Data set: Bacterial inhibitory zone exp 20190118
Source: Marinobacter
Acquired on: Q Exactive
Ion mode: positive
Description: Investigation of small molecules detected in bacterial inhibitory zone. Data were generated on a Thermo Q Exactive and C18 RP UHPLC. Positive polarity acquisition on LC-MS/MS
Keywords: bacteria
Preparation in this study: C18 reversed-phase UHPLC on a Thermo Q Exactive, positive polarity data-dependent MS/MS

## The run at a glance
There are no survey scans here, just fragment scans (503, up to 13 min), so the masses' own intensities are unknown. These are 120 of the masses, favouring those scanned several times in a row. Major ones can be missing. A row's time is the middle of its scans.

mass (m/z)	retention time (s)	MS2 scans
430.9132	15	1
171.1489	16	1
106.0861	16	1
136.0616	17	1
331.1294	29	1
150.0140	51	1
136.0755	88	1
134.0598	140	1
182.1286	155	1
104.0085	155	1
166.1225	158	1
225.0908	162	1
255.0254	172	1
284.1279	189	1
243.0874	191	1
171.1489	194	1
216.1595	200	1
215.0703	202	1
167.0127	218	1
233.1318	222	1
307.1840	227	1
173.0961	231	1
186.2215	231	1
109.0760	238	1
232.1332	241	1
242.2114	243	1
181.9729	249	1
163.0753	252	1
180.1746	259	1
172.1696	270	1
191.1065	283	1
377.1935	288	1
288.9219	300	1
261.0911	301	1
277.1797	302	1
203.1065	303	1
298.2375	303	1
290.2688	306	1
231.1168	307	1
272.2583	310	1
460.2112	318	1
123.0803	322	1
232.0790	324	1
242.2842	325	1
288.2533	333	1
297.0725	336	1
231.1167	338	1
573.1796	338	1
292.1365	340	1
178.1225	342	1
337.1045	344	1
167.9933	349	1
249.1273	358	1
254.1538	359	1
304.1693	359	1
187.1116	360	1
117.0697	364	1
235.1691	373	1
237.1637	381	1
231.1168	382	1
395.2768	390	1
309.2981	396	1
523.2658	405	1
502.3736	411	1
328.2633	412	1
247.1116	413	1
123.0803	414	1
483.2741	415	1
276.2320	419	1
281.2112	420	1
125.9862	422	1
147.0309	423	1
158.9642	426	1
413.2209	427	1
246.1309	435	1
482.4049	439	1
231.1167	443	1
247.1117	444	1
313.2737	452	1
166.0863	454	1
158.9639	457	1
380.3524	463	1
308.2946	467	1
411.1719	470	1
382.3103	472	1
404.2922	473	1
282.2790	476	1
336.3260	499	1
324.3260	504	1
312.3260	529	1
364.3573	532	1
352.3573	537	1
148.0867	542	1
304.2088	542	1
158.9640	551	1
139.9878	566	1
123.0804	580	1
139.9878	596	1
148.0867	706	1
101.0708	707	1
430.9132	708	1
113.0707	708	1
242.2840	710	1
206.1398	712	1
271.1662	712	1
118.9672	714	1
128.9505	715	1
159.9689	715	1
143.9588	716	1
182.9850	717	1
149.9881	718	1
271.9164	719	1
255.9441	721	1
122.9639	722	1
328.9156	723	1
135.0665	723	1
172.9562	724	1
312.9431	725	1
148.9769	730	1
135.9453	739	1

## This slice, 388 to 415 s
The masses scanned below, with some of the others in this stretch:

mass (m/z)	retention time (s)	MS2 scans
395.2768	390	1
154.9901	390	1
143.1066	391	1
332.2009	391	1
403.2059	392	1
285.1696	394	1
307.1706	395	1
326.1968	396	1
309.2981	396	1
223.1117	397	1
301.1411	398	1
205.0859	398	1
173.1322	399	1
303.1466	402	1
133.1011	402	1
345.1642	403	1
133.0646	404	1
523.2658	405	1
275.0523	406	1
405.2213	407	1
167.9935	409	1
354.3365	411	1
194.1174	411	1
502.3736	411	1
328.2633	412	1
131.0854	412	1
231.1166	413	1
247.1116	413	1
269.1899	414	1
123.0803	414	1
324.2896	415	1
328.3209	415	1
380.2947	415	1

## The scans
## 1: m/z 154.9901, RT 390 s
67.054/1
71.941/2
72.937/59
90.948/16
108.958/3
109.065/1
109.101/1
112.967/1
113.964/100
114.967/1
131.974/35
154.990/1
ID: Reads as inorganic or metal-containing ion. Confidence 0.80.

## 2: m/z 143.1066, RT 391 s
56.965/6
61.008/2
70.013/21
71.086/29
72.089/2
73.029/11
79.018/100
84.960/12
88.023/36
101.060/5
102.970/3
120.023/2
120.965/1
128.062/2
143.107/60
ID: C8H15O2+; most likely C8H14O2 as [M+H]+. No structure assigned. Much of the strong signal is not assigned to this ion.

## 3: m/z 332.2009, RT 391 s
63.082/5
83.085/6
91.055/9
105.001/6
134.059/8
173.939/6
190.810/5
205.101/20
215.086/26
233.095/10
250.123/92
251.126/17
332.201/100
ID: The ion is C23H26NO+. Confidence 0.99.
Assigned peaks:
  83.085 = C6H11+
  91.055 = C7H7+
  134.059 = C8H8NO+
  205.101 = C16H13+
  215.086 = C17H11+
  233.095 = C17H13O+ loss of C6H13N
  250.123 = C17H16NO+ loss of C6H10
  332.201 = precursor

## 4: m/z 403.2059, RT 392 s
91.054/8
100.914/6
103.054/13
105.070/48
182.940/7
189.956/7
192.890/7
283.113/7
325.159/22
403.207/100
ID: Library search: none. Formula candidates: C30H27O+, score 0.53. Under C30H27O+: fragment formulas: 325.159 C24H21O+, 283.113 C21H15O+, 105.070 C8H9+, 103.054 C8H7+, 91.054 C7H7+. Losses from the precursor: C6H6 to 325.159.

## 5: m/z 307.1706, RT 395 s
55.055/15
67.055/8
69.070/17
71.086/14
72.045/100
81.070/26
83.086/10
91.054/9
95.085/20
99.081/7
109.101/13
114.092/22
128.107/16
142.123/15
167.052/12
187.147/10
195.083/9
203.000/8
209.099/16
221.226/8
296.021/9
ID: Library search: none. Formula: undetermined. Low-mass fragments fit 142.123 C8H16NO+, 114.092 C6H12NO+, 109.101 C8H13+, 99.081 C6H11O+, 95.085 C7H11+, 91.054 C7H7+, 83.086 C6H11+, 81.070 C6H9+, 72.045 C3H6NO+, 71.086 C5H11+, 69.070 C5H9+, 67.055 C5H7+, 55.055 C4H7+.

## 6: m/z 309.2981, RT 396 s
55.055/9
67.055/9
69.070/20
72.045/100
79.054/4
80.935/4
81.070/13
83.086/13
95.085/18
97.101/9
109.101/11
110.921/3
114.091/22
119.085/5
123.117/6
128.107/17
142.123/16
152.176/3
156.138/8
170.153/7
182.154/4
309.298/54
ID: Tentatively the lipid FA 18:2 amide of dimethylamine (C20H37NO, [M+H]+). The selected precursor is its M+1 isotope peak. Confidence 0.53.

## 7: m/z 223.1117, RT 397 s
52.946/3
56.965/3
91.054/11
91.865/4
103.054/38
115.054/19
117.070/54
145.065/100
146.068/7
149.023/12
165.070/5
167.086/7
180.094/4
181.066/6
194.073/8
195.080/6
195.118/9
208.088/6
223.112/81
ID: The ion is C16H15O+. Confidence 0.99.
Assigned peaks:
  91.054 = C7H7+
  103.054 = C8H7+
  115.054 = C9H7+
  117.070 = C9H9+
  145.065 = C10H9O+ loss of C6H6
  165.070 = C13H9+ loss of C3H6O
  167.086 = C13H11+ loss of C3H4O
  181.066 = C13H9O+ loss of C3H6
  195.080 = C14H11O+ loss of C2H4
  195.118 = C15H15+ loss of CO
  223.112 = precursor

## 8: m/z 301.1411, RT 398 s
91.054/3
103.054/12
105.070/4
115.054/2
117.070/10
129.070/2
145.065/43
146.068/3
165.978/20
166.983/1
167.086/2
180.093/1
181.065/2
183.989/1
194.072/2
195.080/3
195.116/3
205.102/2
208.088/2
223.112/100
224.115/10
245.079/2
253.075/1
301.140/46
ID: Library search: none. Formula: undetermined. Low-mass fragments fit 117.070 C9H9+, 103.054 C8H7+.

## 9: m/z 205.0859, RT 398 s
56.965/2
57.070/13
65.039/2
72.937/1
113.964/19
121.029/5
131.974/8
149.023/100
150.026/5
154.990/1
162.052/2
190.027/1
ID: Likely Monobutyl phthalate, CCCCOC(=O)c1ccccc1C(=O)O (C12H14O4, [M+H-H2O]+). Confidence 0.73. Class: Benzene and substituted derivatives.
Assigned peaks:
  57.070 = C4H9+ (*CCCC)
  121.029 = C7H5O2+ (*c1ccccc1C(=O)O)
  149.023 = C8H5O3+ (*C(=O)c1ccccc1C(=O)O)
Structure candidates for C12H14O4 [M+H-H2O]+, most likely first:
  Monobutyl phthalate, CCCCOC(=O)c1ccccc1C(=O)O, p=73%
  none of these, p=27%

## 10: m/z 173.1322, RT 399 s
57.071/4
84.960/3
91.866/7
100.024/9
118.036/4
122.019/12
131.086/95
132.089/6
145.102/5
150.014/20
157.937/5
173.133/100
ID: The ion is C13H17+. Confidence 0.99.
Assigned peaks:
  57.071 = C4H9+
  131.086 = C10H11+ loss of C3H6
  145.102 = C11H13+ loss of C2H4
  173.133 = precursor

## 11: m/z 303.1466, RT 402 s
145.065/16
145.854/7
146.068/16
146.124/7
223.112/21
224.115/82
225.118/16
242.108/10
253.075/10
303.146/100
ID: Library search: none. Formula candidates: C13H24N2O4P+, score 0.30.

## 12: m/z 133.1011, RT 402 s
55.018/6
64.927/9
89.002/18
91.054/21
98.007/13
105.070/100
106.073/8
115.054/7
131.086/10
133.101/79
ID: Tentative composition C10H13+. The call may need more than this one scan. Confidence 0.80.
Assigned peaks:
  91.054 = C7H7+ loss of C3H6
  105.070 = C8H9+ loss of C2H4
  133.101 = precursor

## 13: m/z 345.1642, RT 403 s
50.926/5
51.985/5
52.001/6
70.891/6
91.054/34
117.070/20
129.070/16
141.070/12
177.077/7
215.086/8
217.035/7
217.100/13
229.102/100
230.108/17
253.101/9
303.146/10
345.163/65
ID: Tentative composition C27H21+. Confidence 0.72.
Assigned peaks:
  91.054 = C7H7+
  117.070 = C9H9+
  129.070 = C10H9+
  141.070 = C11H9+
  215.086 = C17H11+
  217.100 = C17H13+
  229.102 = C18H13+
  253.101 = C20H13+ loss of C7H8
  345.163 = precursor

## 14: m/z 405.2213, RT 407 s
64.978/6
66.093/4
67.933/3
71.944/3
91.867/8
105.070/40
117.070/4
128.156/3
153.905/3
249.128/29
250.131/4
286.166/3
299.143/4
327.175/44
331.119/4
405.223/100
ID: Tentative composition C30H29O+. Confidence 0.67.
Assigned peaks:
  105.070 = C8H9+
  117.070 = C9H9+
  249.128 = C18H17O+
  299.143 = C22H19O+
  327.175 = C24H23O+ loss of C6H6
  405.223 = precursor

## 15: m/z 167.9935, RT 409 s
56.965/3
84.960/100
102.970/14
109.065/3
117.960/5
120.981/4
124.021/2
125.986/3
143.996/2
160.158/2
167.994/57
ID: Reads as inorganic or metal-containing ion. Confidence 0.80.

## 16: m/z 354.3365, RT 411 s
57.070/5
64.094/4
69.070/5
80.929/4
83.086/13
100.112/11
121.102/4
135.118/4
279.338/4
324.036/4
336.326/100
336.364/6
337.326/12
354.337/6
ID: C22H44NO2+; most likely C22H43NO2 as [M+H]+. No structure assigned. Confidence 0.71.
Assigned peaks:
  57.070 = C4H9+
  69.070 = C5H9+
  83.086 = C6H11+
  100.112 = C6H14N+
  336.326 = C22H42NO+ loss of H2O
  354.337 = precursor

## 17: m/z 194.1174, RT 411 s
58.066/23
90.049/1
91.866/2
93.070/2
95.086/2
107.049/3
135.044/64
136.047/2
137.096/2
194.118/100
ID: Tentatively (4-carboxyphenyl)methyl-trimethylazanium, C[N+](C)(C)Cc1ccc(C(=O)O)cc1 (C11H16NO2, [M]+). Confidence 0.57.
Assigned peaks:
  58.066 = C3H8N+
  107.049 = C7H7O+ loss of C4H9NO
  135.044 = C8H7O2+ loss of C3H9N
  194.118 = precursor
Structure candidates for C11H16NO2 [M]+, most likely first:
  (4-carboxyphenyl)methyl-trimethylazanium, C[N+](C)(C)Cc1ccc(C(=O)O)cc1, p=57%
  (3-carboxyphenyl)methyl-trimethylazanium, C[N+](C)(C)Cc1cccc(C(=O)O)c1, p=6%
  none of these, p=37%

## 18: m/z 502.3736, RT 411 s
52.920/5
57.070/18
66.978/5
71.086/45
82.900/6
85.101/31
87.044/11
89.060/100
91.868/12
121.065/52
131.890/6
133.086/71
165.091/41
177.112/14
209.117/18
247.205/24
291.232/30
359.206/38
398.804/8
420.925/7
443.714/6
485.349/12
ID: C27H52NO7+; most likely C27H48O7 as [M+NH4]+. No structure assigned. Confidence 0.96. Class: Benzene and substituted derivatives.
Assigned peaks:
  57.070 = C4H9+
  71.086 = C5H11+
  85.101 = C6H13+
  87.044 = C4H7O2+
  121.065 = C8H9O+
  165.091 = C10H13O2+
  209.117 = C12H17O3+
  247.205 = C17H27O+
  359.206 = C18H31O7+
  485.349 = C27H49O7+ loss of NH3
Structure candidates for C27H48O7 [M+NH4]+, most likely first:
  CCCCCCC(C)(C)c1ccc(OCCOCCOCCOCCOCCOCCO)cc1, p=21%
  CCCCCCCCCc1ccc(OCCOCCOCCOCCOCCOCCO)cc1, p=14%
  none of these, p=65%

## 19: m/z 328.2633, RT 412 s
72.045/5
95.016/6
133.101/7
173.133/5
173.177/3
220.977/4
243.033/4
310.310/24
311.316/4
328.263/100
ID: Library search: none. Formula: undetermined. Low-mass fragments fit 173.133 C13H17+, 133.101 C10H13+, 72.045 C3H6NO+.

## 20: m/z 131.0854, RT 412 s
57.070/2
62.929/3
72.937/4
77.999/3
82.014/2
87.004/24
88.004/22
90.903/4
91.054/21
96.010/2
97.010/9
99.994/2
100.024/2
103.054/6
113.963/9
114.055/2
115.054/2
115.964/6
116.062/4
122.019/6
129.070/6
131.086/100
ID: Tentative composition C10H11+. Possibly formed in the source.

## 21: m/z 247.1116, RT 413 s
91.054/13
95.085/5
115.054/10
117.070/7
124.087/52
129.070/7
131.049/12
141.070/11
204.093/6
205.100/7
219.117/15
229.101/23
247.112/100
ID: C18H15O+; most likely C18H14O as [M+H]+. No structure assigned. Confidence 0.82.
Assigned peaks:
  91.054 = C7H7+
  115.054 = C9H7+
  117.070 = C9H9+
  129.070 = C10H9+
  131.049 = C9H7O+
  141.070 = C11H9+
  204.093 = C16H12+•
  205.100 = C16H13+ loss of C2H2O
  219.117 = C17H15+ loss of CO
  229.101 = C18H13+ loss of H2O
  247.112 = precursor

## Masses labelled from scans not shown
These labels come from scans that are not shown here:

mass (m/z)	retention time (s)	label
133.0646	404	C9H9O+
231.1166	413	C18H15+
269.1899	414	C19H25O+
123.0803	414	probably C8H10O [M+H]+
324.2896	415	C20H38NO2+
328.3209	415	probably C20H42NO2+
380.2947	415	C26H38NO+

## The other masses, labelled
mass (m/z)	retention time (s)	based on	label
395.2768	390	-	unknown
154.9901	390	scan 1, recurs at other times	probably an inorganic or metal-containing ion (perhaps background, or a peak's tail)
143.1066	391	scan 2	probably C8H14O2 [M+H]+ (the spectrum may be mixed)
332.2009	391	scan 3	C23H26NO+
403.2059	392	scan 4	unknown
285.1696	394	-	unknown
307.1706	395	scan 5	unknown
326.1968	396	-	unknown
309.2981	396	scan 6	perhaps an isotope peak of C20H38NO+
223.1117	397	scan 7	C16H15O+
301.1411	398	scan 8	unknown
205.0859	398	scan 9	likely Monobutyl phthalate, C12H14O4 [M+H-H2O]+, usually a lab contaminant
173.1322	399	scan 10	C13H17+
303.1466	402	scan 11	unknown
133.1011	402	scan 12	tentatively C10H13+
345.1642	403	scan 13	tentatively C27H21+
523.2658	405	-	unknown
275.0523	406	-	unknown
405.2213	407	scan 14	tentatively C30H29O+
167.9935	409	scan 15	probably an inorganic or metal-containing ion
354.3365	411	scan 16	probably C22H43NO2 [M+H]+
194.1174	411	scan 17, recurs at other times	tentatively (4-carboxyphenyl)methyl-trimethylazanium, C11H16NO2 [M]+, usually a lab contaminant (perhaps background, or a peak's tail)
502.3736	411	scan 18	probably C27H48O7 [M+NH4]+
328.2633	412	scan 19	unknown
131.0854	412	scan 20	tentatively C10H11+
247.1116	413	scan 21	probably C18H14O [M+H]+